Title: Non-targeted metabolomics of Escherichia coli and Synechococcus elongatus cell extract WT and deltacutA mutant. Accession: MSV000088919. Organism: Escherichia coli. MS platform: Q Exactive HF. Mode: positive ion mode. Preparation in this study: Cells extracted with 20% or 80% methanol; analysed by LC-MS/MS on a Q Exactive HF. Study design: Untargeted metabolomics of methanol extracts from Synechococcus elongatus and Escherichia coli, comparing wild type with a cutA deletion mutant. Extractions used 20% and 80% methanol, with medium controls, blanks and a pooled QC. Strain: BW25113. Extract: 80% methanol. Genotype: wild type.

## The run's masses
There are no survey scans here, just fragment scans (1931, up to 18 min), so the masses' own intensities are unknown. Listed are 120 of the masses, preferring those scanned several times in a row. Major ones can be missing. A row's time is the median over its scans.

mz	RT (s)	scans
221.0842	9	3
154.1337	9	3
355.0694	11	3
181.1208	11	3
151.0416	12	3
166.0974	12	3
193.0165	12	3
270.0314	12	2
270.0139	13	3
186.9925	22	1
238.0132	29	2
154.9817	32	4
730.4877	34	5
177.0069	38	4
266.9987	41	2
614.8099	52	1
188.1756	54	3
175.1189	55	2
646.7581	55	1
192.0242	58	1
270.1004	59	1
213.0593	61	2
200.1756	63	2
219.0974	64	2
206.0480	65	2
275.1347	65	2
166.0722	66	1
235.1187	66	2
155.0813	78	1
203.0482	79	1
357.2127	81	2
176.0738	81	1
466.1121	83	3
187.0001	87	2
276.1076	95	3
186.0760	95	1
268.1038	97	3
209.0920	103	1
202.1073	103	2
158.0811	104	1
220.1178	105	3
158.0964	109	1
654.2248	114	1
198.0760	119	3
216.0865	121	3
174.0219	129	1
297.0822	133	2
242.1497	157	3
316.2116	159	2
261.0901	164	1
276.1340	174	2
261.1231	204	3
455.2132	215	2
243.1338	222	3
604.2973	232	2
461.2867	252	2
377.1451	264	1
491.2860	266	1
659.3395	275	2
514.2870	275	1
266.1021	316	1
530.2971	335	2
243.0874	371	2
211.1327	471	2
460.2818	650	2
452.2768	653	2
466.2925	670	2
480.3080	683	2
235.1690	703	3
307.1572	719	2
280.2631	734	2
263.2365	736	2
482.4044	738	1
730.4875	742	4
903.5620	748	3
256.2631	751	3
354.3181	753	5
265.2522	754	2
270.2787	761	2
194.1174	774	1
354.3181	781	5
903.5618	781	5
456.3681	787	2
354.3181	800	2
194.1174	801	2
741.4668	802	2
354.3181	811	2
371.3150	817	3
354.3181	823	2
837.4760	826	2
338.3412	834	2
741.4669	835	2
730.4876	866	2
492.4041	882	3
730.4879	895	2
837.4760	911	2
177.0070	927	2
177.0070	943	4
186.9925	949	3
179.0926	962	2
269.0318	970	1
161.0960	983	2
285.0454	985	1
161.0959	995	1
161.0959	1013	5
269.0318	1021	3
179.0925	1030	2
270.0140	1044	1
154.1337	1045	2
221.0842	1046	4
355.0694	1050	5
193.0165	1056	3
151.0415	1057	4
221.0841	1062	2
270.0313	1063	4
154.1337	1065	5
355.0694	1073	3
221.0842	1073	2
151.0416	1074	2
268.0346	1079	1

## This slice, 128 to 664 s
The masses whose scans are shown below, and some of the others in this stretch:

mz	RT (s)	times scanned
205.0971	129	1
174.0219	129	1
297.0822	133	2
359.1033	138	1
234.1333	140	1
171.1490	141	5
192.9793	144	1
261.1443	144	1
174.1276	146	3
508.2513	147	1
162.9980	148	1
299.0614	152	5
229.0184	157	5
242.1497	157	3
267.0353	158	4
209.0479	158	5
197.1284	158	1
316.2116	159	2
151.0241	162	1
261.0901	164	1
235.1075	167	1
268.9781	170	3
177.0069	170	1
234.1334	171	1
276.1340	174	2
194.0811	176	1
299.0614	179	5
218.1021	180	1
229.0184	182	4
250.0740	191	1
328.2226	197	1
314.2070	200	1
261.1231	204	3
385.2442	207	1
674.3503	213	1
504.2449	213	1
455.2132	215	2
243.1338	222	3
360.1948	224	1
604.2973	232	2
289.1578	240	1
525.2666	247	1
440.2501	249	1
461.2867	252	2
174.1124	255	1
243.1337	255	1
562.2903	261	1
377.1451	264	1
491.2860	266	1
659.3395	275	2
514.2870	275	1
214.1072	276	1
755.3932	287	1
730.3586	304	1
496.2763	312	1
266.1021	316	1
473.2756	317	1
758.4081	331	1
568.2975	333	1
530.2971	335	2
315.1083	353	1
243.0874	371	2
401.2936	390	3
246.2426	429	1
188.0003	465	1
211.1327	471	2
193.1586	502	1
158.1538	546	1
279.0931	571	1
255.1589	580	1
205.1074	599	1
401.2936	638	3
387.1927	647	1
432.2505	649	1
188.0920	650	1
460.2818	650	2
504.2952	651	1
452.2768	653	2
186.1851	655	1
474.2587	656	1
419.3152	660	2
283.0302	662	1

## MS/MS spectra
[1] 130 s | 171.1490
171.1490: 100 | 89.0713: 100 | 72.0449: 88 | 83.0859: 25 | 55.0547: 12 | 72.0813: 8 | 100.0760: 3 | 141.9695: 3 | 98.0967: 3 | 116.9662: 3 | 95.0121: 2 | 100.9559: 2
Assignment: C9H19N2O+; most likely C9H18N2O as [M+H]+. No structure assigned. Confidence 0.89.
Candidates for C9H18N2O [M+H]+, with the chance of each: 3-Cyclohexyl-1,1-dimethylurea, CN(C)C(=O)NC1CCCCC1 0.28; something else 0.72
Fragment ions: 55.0547 C4H7+; 72.0449 C3H6NO+ loss of C6H13N; 72.0813 C4H10N+ loss of C5H9NO; 83.0859 C6H11+ loss of C3H8N2O; 89.0713 C3H9N2O+ loss of C6H10; 171.1490 C9H19N2O+ (precursor)

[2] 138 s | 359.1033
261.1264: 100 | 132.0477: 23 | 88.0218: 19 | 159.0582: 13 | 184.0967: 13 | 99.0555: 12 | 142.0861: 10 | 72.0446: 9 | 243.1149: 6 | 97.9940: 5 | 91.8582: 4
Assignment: Likely Phosphopantetheine, CC(C)(COP(=O)(O)O)C(O)C(=O)NCCC(=O)NCCS (C11H23N2O7PS, [M+H]+). Confidence 0.79.
Candidates for C11H23N2O7PS [M+H]+, with the chance of each: Phosphopantetheine, CC(C)(COP(=O)(O)O)C(O)C(=O)NCCC(=O)NCCS 0.79; something else 0.21
Fragment ions: 72.0446 C3H6NO+; 88.0218 C3H6NS+; 99.0555 C4H7N2O+; 132.0477 C5H10NOS+ (piece *CCC(=O)NCCS); 142.0861 C7H12NO2+; 159.0582 C6H11N2OS+; 184.0967 C9H14NO3+; 261.1264 C11H21N2O3S+ (piece *CC(C)(C)C(O)C(=O)NCCC(=O)NCCS)

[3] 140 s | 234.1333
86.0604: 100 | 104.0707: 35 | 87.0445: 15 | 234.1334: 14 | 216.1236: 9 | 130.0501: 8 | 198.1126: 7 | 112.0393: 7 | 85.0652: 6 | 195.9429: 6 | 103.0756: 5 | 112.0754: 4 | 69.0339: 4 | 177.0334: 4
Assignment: Neutral formula C10H19NO5 ([M+H]+); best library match Hopantenic acid, SMILES CC(C)(CO)C(O)C(=O)NCCCC(=O)O. (Organic acids and derivatives > Carboxylic acids and derivatives).
Fragment ions: 69.0339 C4H5O+; 85.0652 C5H9O+; 86.0604 C4H8NO+; 87.0445 C4H7O2+ (piece *CCCC(=O)O); 103.0756 C5H11O2+ (piece *C(O)C(C)(C)CO); 104.0707 C4H10NO2+ (piece *NCCCC(=O)O); 112.0393 C5H6NO2+; 112.0754 C6H10NO+; 130.0501 C5H8NO3+ (piece *C(=O)NCCCC(=O)O); 198.1126 C10H16NO3+ loss of 2 H2O; 216.1236 C10H18NO4+ loss of H2O; 234.1334 C10H20NO5+ (precursor)

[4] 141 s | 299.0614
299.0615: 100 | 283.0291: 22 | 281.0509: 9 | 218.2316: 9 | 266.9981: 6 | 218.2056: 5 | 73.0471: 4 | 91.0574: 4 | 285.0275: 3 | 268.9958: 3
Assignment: Reads as metal adduct ion. Confidence 0.52.

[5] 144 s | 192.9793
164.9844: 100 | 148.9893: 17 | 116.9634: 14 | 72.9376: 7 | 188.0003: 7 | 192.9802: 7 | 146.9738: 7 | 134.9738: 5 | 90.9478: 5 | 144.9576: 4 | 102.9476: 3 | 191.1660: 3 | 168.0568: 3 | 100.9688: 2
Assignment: Reads as inorganic or metal-containing ion. Confidence 0.80.

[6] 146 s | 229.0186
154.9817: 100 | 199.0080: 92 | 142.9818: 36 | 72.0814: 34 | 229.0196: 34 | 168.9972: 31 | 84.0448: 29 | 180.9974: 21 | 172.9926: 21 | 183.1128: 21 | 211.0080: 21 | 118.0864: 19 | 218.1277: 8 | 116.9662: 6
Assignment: Losses from the precursor: H2O to 211.0080, CH2O to 199.0080, C2H4O2 to 168.9972. No formula scored well. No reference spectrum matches.

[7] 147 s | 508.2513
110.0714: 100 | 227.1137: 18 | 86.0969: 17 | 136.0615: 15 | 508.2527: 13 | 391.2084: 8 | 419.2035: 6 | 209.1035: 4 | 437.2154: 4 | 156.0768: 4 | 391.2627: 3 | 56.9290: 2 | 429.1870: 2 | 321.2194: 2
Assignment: C22H34N7O7+; most likely C22H33N7O7 as [M+H]+. No structure assigned. Confidence 0.95. Likely class: Polypeptides.
Candidates for C22H33N7O7 [M+H]+, with the chance of each: CCC(C)C(NC(=O)CNC(=O)C1CCC(=O)N1)C(=O)NC(Cc1cnc[nH]1)C(=O)NC(C)C(=O)O (in silico) 0.21; something else 0.79
Fragment ions: 86.0969 C5H12N+; 110.0714 C5H8N3+; 209.1035 C9H13N4O2+; 227.1137 C9H15N4O3+; 391.2084 C18H27N6O4+; 419.2035 C19H27N6O5+ loss of C3H7NO2; 508.2527 C22H34N7O7+ (precursor)

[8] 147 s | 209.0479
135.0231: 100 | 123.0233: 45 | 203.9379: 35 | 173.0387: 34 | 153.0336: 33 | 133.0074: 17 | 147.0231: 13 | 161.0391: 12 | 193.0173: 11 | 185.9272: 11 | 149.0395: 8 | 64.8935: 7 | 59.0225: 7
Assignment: Probably not a sample metabolite as such: calcium adduct ion, CaC9H13O3+. Confidence 0.57.

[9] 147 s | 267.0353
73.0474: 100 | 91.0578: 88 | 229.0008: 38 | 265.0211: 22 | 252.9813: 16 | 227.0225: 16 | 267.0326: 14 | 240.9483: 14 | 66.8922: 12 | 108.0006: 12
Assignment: Reads as metal adduct ion. This scan alone may not settle the call. Confidence 0.86.

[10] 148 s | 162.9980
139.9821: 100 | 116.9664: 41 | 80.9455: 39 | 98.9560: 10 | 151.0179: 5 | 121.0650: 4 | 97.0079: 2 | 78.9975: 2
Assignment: Reads as inorganic or metal-containing ion. Confidence 0.80.

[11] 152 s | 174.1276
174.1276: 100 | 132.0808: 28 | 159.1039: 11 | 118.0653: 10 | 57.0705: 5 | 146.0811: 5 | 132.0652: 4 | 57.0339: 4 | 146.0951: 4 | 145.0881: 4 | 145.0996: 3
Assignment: Likely 2,2,4-Trimethyl-1,2-dihydroquinoline, CC1=CC(C)(C)Nc2ccccc21 (C12H15N, [M+H]+). Confidence 0.81.
Candidates for C12H15N [M+H]+, with the chance of each: 2,2,4-Trimethyl-1,2-dihydroquinoline, CC1=CC(C)(C)Nc2ccccc21 0.81; something else 0.19
Fragment ions: 57.0705 C4H9+; 118.0653 C8H8N+ loss of C4H8; 132.0808 C9H10N+ loss of C3H6; 145.0881 C10H11N+•; 159.1039 C11H13N+•; 174.1276 C12H16N+ (precursor)

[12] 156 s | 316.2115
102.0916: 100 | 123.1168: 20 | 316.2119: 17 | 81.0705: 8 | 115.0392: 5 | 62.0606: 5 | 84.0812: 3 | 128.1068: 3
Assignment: C16H30NO5+; most likely C16H29NO5 as [M+H]+. No structure assigned. Confidence 0.90. Likely class: Fatty Acyls.
Candidates for C16H29NO5 [M+H]+, with the chance of each: COC(=O)CCC(=O)OCCN1C(C)(C)CC(O)CC1(C)C 0.11; CC1(C)CC(OC(=O)CCCC(=O)O)CC(C)(C)N1CCO (in silico) 0.03; COC(=O)CCC(=O)OC1CC(C)(C)N(CCO)C(C)(C)C1 (in silico) 0.03; something else 0.83
Fragment ions: 62.0606 C2H8NO+; 81.0705 C6H9+; 102.0916 C5H12NO+; 115.0392 C5H7O3+; 123.1168 C9H15+; 316.2119 C16H30NO5+ (precursor)

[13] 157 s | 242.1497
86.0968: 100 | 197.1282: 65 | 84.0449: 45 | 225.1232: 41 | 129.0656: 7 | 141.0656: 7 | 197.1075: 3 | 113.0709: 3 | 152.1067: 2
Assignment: [M+H]+ of C11H19N3O3; a weak lead is CC(C)CC1NC(=O)C(CCC(N)=O)NC1=O or something close to it. Confidence 0.64. Likely class: Carboxylic acids and derivatives.
Fragment ions: 84.0449 C4H6NO+; 86.0968 C5H12N+; 129.0656 C5H9N2O2+; 141.0656 C6H9N2O2+; 197.1282 C10H17N2O2+ loss of CH3NO; 225.1232 C11H17N2O3+ loss of NH3

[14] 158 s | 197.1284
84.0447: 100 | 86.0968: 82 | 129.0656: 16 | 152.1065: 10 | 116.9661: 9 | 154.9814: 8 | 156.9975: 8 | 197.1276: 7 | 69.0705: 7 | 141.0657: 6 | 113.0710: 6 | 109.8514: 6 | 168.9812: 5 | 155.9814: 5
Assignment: The ion is C10H17N2O2+. Confidence 0.93. Likely class: Carboxylic acids and derivatives.
Candidates, with the chance of each: N-(2-hydroxy-3-methylbutyl)-5-oxopyrrolidine-2-carboxamide, CC(C)C(O)CNC(=O)C1CCC(=O)N1 as [M+H-H2O]+ 0.06; Fasoracetam, O=C1CCC(C(=O)N2CCCCC2)N1 as [M+H]+ 0.06; N-(3-hydroxypentyl)-5-oxopyrrolidine-2-carboxamide, CCC(O)CCNC(=O)C1CCC(=O)N1 as [M+H-H2O]+ 0.03; something else 0.85
Fragment ions: 69.0705 C5H9+; 84.0447 C4H6NO+; 86.0968 C5H12N+; 113.0710 C5H9N2O+ loss of C5H8O; 129.0656 C5H9N2O2+ loss of C5H8; 141.0657 C6H9N2O2+ loss of C4H8; 152.1065 C9H14NO+ loss of CH3NO; 197.1276 C10H17N2O2+ (precursor)

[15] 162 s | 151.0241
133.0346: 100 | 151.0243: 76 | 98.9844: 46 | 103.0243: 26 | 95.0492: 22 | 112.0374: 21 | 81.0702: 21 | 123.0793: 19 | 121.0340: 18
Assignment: No formula scored well. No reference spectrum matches.

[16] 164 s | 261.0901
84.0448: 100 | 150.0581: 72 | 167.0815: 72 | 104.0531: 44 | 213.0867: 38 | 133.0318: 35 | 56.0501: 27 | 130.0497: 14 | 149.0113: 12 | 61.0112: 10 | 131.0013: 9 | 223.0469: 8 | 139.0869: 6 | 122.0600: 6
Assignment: C10H16N2O4S, [M+H]+: PyroGlu-Met or an isomer (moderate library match). CSCCC(NC(=O)C1CCC(=O)N1)C(=O)O. Class: Organic acids and derivatives > Carboxylic acids and derivatives.
Fragment ions: 84.0448 C4H6NO+; 104.0531 C4H10NS+; 122.0600 C7H8NO+; 130.0497 C5H8NO3+; 133.0318 C5H9O2S+; 139.0869 C7H11N2O+; 150.0581 C5H12NO2S+; 167.0815 C8H11N2O2+ loss of C2H6O2S; 213.0867 C9H13N2O4+ loss of CH4S

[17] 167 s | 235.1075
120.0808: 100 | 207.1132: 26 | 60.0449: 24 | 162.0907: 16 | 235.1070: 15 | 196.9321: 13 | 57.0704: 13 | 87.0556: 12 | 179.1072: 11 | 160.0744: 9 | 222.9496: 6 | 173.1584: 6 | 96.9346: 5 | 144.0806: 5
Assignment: [M+H]+ of C12H14N2O3; a weak lead is CYCLO(-PHE-SER), O=C1NC(Cc2ccccc2)C(=O)NC1CO or something close to it. Confidence 0.59. Likely class: Carboxylic acids and derivatives.
Fragment ions: 57.0704 C4H9+; 60.0449 C2H6NO+; 87.0556 C3H7N2O+; 120.0808 C8H10N+; 144.0806 C10H10N+ loss of C2H5NO3; 162.0907 C10H12NO+ loss of C2H3NO2; 179.1072 C11H15O2+ loss of CN2O; 207.1132 C11H15N2O2+ loss of CO; 235.1070 C12H15N2O3+ (precursor)

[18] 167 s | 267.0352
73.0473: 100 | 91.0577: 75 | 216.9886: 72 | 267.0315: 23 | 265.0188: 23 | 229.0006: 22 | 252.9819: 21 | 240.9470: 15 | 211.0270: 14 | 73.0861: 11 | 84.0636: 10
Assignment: Reads as siloxane background ion. This scan alone may not settle the call. Confidence 0.93.

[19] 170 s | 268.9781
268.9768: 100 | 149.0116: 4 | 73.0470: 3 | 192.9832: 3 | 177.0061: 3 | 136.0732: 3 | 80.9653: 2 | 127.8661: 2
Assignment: Reads as inorganic or metal-containing ion. This scan alone may not settle the call. Confidence 0.78.

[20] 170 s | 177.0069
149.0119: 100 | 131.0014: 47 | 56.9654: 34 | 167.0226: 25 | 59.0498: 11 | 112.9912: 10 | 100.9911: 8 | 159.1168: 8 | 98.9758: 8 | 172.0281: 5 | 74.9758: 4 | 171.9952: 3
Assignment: Probably not a sample metabolite as such: calcium adduct ion, CaC4H9O5+. Confidence 0.97.

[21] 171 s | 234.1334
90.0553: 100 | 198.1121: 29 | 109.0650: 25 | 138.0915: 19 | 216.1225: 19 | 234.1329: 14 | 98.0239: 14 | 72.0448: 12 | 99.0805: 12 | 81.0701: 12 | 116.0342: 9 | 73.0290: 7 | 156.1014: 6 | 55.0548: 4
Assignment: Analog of pantothenic acid (CC(C)(CO)C(O)C(=O)NCCC(=O)O); mass difference +14.0157, +CH2. That gives C10H19NO5 ([M+H]+). Probably one more CH2 (methylated form or homolog); the site is not known. Treat the relationship as a lead only.
Fragment ions: 55.0548 C4H7+; 72.0448 C3H6NO+; 73.0290 C3H5O2+; 81.0701 C6H9+; 90.0553 C3H8NO2+; 98.0239 C4H4NO2+; 99.0805 C6H11O+; 109.0650 C7H9O+; 116.0342 C4H6NO3+; 138.0915 C8H12NO+; 156.1014 C8H14NO2+ loss of C2H6O3; 198.1121 C10H16NO3+ loss of 2 H2O; 216.1225 C10H18NO4+ loss of H2O; 234.1329 C10H20NO5+ (precursor)

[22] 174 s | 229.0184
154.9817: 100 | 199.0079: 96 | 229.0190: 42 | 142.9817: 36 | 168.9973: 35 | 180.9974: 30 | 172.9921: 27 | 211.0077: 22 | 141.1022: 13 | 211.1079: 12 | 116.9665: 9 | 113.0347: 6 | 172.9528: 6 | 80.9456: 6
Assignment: Losses from the precursor: H2O to 211.0077, CH2O to 199.0079, C2H4O2 to 168.9973. No formula scored well. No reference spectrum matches.

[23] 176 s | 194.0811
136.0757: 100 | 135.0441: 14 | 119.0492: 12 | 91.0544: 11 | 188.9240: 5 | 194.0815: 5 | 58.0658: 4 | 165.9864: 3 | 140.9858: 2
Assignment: The ion is C10H12NO3+. Confidence 1.00.
Candidates for C10H11NO3 [M+H]+, with the chance of each: O=C(CO)NC=Cc1ccc(O)cc1 (in silico) 0.13; something else 0.87
Fragment ions: 58.0658 C3H8N+; 91.0544 C7H7+; 119.0492 C8H7O+ loss of C2H5NO2; 135.0441 C8H7O2+ loss of C2H5NO; 136.0757 C8H10NO+ loss of C2H2O2; 194.0815 C10H12NO3+ (precursor)

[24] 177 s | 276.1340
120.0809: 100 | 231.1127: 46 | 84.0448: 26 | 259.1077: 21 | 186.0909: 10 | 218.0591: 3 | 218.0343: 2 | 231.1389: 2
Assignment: The ion is C14H18N3O3+. Confidence 1.00. Likely class: Carboxylic acids and derivatives.
Fragment ions: 84.0448 C4H6NO+; 120.0809 C8H10N+; 186.0909 C12H12NO+ loss of C2H6N2O2; 231.1127 C13H15N2O2+ loss of CH3NO; 259.1077 C14H15N2O3+ loss of NH3

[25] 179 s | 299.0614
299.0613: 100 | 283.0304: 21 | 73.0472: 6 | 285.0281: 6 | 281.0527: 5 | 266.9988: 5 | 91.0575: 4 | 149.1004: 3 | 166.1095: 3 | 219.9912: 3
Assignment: Reads as metal adduct ion. Confidence 0.52.

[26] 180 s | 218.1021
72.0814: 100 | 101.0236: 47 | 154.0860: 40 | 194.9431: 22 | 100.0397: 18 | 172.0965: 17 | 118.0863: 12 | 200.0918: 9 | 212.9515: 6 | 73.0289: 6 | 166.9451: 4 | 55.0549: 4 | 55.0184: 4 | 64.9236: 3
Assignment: Likely 2-(3-carboxypropanoylamino)-3-methylbutanoic acid, CC(C)C(NC(=O)CCC(=O)O)C(=O)O (C9H15NO5, [M+H]+). Confidence 0.72. Likely class: Carboxylic acids and derivatives.
Candidates for C9H15NO5 [M+H]+, with the chance of each: 2-(3-carboxypropanoylamino)-3-methylbutanoic acid, CC(C)C(NC(=O)CCC(=O)O)C(=O)O 0.72; something else 0.28
Fragment ions: 55.0549 C4H7+; 72.0814 C4H10N+ valine immonium; 73.0289 C3H5O2+; 100.0397 C4H6NO2+; 101.0236 C4H5O3+ (piece *C(=O)CCC(=O)O); 118.0863 C5H12NO2+ (piece *NC(C(=O)O)C(C)C); 154.0860 C8H12NO2+ loss of CH2O2 + H2O; 172.0965 C8H14NO3+ loss of CH2O2; 200.0918 C9H14NO4+ loss of H2O

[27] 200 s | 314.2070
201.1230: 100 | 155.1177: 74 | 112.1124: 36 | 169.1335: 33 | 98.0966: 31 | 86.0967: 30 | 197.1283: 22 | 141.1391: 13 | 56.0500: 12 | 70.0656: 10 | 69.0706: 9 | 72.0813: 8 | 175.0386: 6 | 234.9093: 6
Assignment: The ion is C15H28N3O4+. Confidence 0.99. Likely class: Carboxylic acids and derivatives.
Fragment ions: 56.0500 C3H6N+; 69.0706 C5H9+; 70.0656 C4H8N+; 72.0813 C4H10N+; 86.0967 C5H12N+; 98.0966 C6H12N+; 112.1124 C7H14N+; 141.1391 C8H17N2+; 155.1177 C8H15N2O+; 169.1335 C9H17N2O+; 197.1283 C10H17N2O2+; 201.1230 C9H17N2O3+

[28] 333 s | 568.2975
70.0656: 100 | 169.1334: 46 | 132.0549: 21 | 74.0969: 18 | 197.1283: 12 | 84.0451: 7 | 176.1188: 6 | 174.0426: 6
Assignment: The ion is C26H42N5O9+. Confidence 0.95. Likely class: Polypeptides. This scan alone may not settle the call.
Fragment ions: 70.0656 C4H8N+; 74.0969 C4H12N+; 84.0451 C4H6NO+; 132.0549 C7H6N3+; 169.1334 C9H17N2O+; 176.1188 C10H14N3+; 197.1283 C10H17N2O2+

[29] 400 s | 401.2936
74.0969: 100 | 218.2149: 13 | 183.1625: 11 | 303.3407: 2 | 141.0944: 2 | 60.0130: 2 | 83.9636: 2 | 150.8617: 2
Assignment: By mass alone: 74.0969 C4H12N+. Formula candidates: C28H37N2+ 0.10. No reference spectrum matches.

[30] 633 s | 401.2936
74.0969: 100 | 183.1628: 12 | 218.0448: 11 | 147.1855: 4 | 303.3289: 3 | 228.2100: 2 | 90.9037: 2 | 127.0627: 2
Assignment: By mass alone: 74.0969 C4H12N+. Formula candidates: C28H37N2+ 0.09. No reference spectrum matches.

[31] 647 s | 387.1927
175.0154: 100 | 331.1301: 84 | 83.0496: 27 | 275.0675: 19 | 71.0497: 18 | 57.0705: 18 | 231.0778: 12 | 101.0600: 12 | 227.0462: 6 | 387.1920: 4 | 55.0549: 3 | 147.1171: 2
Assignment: Best ion formula, uncertain: C21H27N2O5+.

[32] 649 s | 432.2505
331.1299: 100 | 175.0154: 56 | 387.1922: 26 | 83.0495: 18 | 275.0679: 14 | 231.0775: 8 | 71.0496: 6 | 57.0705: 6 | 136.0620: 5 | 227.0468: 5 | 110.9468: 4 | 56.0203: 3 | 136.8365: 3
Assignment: Losses from the precursor: C2H7N to 387.1922. Formula candidates: C21H39NO6P+ 0.59. Assuming C21H39NO6P+: peaks explained: 387.1922 C19H32O6P+, 331.1299 C15H24O6P+, 275.0679 C11H16O6P+, 231.0775 C10H16O4P+, 227.0468 C10H12O4P+, 175.0154 C6H8O4P+, 83.0495 C5H7O+, 71.0496 C4H7O+, 57.0705 C4H9+. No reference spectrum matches.

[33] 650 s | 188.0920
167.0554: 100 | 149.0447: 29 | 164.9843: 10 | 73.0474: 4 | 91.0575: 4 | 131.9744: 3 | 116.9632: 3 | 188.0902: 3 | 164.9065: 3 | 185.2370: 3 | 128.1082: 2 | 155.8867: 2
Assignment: Reads as siloxane background ion. Confidence 0.95.

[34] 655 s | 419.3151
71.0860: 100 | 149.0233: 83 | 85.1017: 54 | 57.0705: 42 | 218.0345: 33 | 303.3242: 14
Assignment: Formula candidates: C26H43O4+ 0.70. If right, neutral C26H42O4, [M+H]+. Assuming C26H43O4+: assigned product ions: 149.0233 C8H5O3+, 85.1017 C6H13+, 71.0860 C5H11+, 57.0705 C4H9+. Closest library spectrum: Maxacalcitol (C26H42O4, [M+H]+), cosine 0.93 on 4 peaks; too weak to name it.

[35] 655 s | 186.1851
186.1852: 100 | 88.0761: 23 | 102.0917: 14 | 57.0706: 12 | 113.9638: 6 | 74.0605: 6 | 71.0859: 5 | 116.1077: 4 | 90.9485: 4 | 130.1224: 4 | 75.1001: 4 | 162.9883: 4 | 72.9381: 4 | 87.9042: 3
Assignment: [M+H]+ of C11H23NO; a weak lead is undecanamide, CCCCCCCCCCC(N)=O or something close to it. Confidence 0.60.
Fragment ions: 57.0706 C4H9+; 71.0859 C5H11+; 74.0605 C3H8NO+; 88.0761 C4H10NO+ loss of C7H14; 102.0917 C5H12NO+ loss of C6H12; 116.1077 C6H14NO+ loss of C5H10; 130.1224 C7H16NO+ loss of C4H8; 186.1852 C11H24NO+ (precursor)

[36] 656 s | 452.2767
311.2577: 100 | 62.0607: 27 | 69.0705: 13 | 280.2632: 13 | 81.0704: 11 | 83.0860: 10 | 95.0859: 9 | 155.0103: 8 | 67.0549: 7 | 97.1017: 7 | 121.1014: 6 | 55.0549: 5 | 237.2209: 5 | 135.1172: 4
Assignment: [M+H]+ of LPE 16:1, C21H42NO7P (rule-based lipid annotation).
Fragment ions: 55.0549 C4H7+; 62.0607 C2H8NO+; 67.0549 C5H7+; 69.0705 C5H9+; 81.0704 C6H9+; 83.0860 C6H11+; 95.0859 C7H11+; 97.1017 C7H13+; 121.1014 C9H13+; 135.1172 C10H15+; 155.0103 C3H8O5P+; 237.2209 C16H29O+; 280.2632 C18H34NO+; 311.2577 C19H35O3+

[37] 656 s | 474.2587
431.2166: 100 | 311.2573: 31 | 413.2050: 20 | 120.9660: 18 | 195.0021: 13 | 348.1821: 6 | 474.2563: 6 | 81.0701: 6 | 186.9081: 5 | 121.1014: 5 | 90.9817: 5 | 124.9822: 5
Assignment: Elutes with scan 36, and together they fit one molecule, C21H42NO7P, as [M+H]+ there and [M+Na]+ here. A weak lead: LPE 16:1, C21H42NO7P, [M+Na]+. Confidence 0.51.
Fragment ions: 81.0701 C6H9+; 121.1014 C9H13+; 195.0021 C3H9NaO6P+; 431.2166 C19H37NaO7P+ loss of C2H5N; 474.2563 C21H42NNaO7P+ (precursor)

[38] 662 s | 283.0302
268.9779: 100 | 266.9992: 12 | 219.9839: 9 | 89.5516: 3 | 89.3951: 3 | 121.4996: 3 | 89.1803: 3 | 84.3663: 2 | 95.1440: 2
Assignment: Reads as inorganic or metal-containing ion. This scan alone may not settle the call. Confidence 0.78.

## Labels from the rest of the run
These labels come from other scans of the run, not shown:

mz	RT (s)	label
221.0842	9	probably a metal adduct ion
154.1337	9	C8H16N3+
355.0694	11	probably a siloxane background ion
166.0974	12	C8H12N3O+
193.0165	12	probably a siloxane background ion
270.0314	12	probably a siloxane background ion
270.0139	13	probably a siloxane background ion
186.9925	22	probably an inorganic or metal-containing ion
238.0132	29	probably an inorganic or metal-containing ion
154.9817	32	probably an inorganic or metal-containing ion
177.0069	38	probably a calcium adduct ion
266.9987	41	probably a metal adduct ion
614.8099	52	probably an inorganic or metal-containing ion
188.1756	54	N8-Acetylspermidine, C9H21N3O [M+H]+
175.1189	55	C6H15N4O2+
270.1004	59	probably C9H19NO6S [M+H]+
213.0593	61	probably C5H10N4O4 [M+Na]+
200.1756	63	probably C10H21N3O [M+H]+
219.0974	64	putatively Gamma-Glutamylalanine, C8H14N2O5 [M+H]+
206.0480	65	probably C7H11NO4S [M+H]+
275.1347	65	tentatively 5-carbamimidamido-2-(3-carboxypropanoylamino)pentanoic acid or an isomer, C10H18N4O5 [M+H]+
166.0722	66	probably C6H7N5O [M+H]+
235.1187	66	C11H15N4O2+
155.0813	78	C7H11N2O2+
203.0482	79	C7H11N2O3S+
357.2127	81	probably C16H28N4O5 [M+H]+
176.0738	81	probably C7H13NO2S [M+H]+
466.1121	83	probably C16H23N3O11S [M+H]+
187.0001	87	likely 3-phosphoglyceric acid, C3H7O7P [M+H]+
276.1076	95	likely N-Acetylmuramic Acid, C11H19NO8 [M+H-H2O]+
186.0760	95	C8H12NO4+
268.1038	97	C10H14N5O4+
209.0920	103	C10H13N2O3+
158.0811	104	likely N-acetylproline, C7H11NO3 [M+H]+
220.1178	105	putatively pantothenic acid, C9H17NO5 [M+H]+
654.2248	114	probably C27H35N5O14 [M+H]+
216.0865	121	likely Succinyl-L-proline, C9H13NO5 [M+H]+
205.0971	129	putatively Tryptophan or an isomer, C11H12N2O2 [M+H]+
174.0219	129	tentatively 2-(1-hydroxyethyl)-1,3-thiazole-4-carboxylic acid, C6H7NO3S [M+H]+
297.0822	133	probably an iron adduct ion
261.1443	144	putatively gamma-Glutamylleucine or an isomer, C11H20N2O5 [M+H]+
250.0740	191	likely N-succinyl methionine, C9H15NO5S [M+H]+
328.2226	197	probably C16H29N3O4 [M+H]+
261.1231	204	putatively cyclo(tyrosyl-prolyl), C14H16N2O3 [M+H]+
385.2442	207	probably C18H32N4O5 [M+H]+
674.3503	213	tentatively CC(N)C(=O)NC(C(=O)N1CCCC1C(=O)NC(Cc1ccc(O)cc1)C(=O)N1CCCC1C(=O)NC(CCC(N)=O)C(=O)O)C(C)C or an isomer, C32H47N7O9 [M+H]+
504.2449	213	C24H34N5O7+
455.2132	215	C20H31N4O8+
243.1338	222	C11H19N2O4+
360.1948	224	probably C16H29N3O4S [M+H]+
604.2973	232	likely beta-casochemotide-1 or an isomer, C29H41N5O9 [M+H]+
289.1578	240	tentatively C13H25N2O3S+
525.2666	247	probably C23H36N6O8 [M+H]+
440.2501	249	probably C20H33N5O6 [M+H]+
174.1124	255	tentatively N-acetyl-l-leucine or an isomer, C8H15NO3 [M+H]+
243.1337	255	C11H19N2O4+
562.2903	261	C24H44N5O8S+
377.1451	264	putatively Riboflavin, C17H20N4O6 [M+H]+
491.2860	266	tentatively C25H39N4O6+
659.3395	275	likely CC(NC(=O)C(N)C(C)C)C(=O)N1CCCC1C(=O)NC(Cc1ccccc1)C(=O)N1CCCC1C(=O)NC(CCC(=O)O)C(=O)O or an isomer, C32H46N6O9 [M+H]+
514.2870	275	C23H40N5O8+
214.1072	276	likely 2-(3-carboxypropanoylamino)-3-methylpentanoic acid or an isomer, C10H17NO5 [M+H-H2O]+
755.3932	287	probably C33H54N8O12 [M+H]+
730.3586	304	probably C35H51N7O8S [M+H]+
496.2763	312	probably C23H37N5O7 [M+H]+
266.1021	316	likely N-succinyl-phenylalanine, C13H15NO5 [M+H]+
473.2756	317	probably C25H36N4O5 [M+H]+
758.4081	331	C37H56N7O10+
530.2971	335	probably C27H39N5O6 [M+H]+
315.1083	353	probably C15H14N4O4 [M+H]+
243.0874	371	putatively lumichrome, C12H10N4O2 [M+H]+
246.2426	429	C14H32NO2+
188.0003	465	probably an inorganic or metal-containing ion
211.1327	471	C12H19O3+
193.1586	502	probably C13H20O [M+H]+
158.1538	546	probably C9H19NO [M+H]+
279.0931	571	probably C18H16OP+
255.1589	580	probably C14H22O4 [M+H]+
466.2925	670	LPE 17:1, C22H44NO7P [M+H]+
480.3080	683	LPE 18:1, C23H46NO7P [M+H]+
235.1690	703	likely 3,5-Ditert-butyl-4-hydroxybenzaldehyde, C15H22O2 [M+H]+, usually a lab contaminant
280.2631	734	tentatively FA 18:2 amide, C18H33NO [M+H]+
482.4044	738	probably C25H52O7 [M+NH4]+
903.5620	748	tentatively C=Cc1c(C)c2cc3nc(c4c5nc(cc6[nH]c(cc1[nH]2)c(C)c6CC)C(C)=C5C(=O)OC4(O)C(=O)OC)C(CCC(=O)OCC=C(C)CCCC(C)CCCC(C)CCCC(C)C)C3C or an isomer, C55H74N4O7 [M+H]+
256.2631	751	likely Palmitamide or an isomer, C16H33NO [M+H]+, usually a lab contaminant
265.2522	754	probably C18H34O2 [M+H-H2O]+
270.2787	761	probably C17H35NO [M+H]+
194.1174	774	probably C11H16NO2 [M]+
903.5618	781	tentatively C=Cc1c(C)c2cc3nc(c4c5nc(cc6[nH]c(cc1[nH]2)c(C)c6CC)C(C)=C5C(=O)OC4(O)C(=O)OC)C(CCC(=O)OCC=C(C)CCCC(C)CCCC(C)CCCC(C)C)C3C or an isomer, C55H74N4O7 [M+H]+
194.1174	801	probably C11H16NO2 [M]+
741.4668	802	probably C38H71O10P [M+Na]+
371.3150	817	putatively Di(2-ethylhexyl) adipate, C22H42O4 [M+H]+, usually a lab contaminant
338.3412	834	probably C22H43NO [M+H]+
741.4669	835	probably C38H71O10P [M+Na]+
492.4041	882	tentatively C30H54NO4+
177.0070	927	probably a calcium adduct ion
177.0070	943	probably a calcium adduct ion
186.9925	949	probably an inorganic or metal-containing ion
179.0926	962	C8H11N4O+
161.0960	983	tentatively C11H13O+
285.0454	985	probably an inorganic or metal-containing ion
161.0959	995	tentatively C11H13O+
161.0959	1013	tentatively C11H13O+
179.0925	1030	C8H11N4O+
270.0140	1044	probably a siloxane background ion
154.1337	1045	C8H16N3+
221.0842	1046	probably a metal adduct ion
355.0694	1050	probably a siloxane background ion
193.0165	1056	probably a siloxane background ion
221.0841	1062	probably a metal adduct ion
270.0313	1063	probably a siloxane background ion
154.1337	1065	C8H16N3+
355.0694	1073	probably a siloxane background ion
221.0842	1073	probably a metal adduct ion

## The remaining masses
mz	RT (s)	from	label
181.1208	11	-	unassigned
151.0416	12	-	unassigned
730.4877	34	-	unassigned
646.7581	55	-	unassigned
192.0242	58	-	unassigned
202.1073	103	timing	probably [M+H-H2O]+ of the molecule that gives 220.1178 (putatively pantothenic acid)
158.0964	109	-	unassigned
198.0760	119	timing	probably [M+H-H2O]+ of the molecule that gives 216.0865 (likely Succinyl-L-proline)
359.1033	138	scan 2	likely Phosphopantetheine, C11H23N2O7PS [M+H]+
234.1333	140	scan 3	putatively Hopantenic acid, C10H19NO5 [M+H]+
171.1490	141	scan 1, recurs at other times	probably C9H18N2O [M+H]+ (perhaps background, or a peak's tail)
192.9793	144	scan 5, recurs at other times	probably an inorganic or metal-containing ion (perhaps background, or a peak's tail)
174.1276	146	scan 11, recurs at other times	likely 2,2,4-Trimethyl-1,2-dihydroquinoline, C12H15N [M+H]+, usually a lab contaminant (perhaps background, or a peak's tail)
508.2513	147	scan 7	probably C22H33N7O7 [M+H]+
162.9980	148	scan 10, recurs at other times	probably an inorganic or metal-containing ion (perhaps background, or a peak's tail)
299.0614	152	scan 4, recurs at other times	probably a metal adduct ion (perhaps background, or a peak's tail)
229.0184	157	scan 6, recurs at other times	unassigned (perhaps background, or a peak's tail)
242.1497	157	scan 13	tentatively CC(C)CC1NC(=O)C(CCC(N)=O)NC1=O or an isomer, C11H19N3O3 [M+H]+
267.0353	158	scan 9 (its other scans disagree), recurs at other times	probably a metal adduct ion (perhaps background, or a peak's tail)
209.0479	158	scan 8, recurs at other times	probably a calcium adduct ion (perhaps background, or a peak's tail)
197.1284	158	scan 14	C10H17N2O2+
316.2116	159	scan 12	probably C16H29NO5 [M+H]+
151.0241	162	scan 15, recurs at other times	unassigned (perhaps background, or a peak's tail)
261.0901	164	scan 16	tentatively PyroGlu-Met or an isomer, C10H16N2O4S [M+H]+
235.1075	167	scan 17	tentatively CYCLO(-PHE-SER) or an isomer, C12H14N2O3 [M+H]+
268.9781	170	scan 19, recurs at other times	probably an inorganic or metal-containing ion (perhaps background, or a peak's tail)
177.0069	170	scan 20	probably a calcium adduct ion
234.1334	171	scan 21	probably C10H19NO5 [M+H]+
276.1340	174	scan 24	C14H18N3O3+
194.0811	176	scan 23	C10H12NO3+
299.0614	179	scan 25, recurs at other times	probably a metal adduct ion (perhaps background, or a peak's tail)
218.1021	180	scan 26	likely 2-(3-carboxypropanoylamino)-3-methylbutanoic acid, C9H15NO5 [M+H]+
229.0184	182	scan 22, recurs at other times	unassigned (perhaps background, or a peak's tail)
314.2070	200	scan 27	C15H28N3O4+
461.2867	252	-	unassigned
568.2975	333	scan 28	probably C26H42N5O9+
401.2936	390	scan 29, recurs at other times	unassigned (perhaps background, or a peak's tail)
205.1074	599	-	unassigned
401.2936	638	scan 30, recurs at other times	unassigned (perhaps background, or a peak's tail)
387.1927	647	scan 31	tentatively C21H27N2O5+
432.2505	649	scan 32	unassigned
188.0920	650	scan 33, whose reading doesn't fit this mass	unassigned
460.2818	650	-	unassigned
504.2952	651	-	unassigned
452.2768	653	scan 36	LPE 16:1, C21H42NO7P [M+H]+
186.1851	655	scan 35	tentatively undecanamide or an isomer, C11H23NO [M+H]+
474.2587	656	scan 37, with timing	probably [M+Na]+ of the molecule that gives 452.2768 (LPE 16:1)
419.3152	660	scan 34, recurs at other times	unassigned (perhaps background, or a peak's tail)
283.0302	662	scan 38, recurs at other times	probably an inorganic or metal-containing ion (perhaps background, or a peak's tail)
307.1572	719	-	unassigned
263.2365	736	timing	probably [M+H-NH3]+ of the molecule that gives 280.2631 (tentatively FA 18:2 amide)
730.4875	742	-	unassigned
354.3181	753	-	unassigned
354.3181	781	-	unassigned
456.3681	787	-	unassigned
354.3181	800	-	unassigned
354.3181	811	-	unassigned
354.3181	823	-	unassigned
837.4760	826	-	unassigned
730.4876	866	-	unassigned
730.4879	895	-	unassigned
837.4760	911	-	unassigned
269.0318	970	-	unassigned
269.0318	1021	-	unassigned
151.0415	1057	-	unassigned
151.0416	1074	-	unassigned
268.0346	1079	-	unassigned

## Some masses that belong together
- At 105 s, 2 masses probably come from one molecule, putatively pantothenic acid (C9H17NO5): 220.1178 [M+H]+ and 202.1073 [M+H-H2O]+.
- At 121 s, 2 masses probably come from one molecule, likely Succinyl-L-proline (C9H13NO5): 216.0865 [M+H]+ and 198.0760 [M+H-H2O]+.
- At 653 s, 2 masses probably come from one molecule, LPE 16:1 (C21H42NO7P): 452.2768 [M+H]+ and 474.2587 [M+Na]+.
- At 734 s, 2 masses probably come from one molecule, tentatively FA 18:2 amide (C18H33NO): 280.2631 [M+H]+ and 263.2365 [M+H-NH3]+.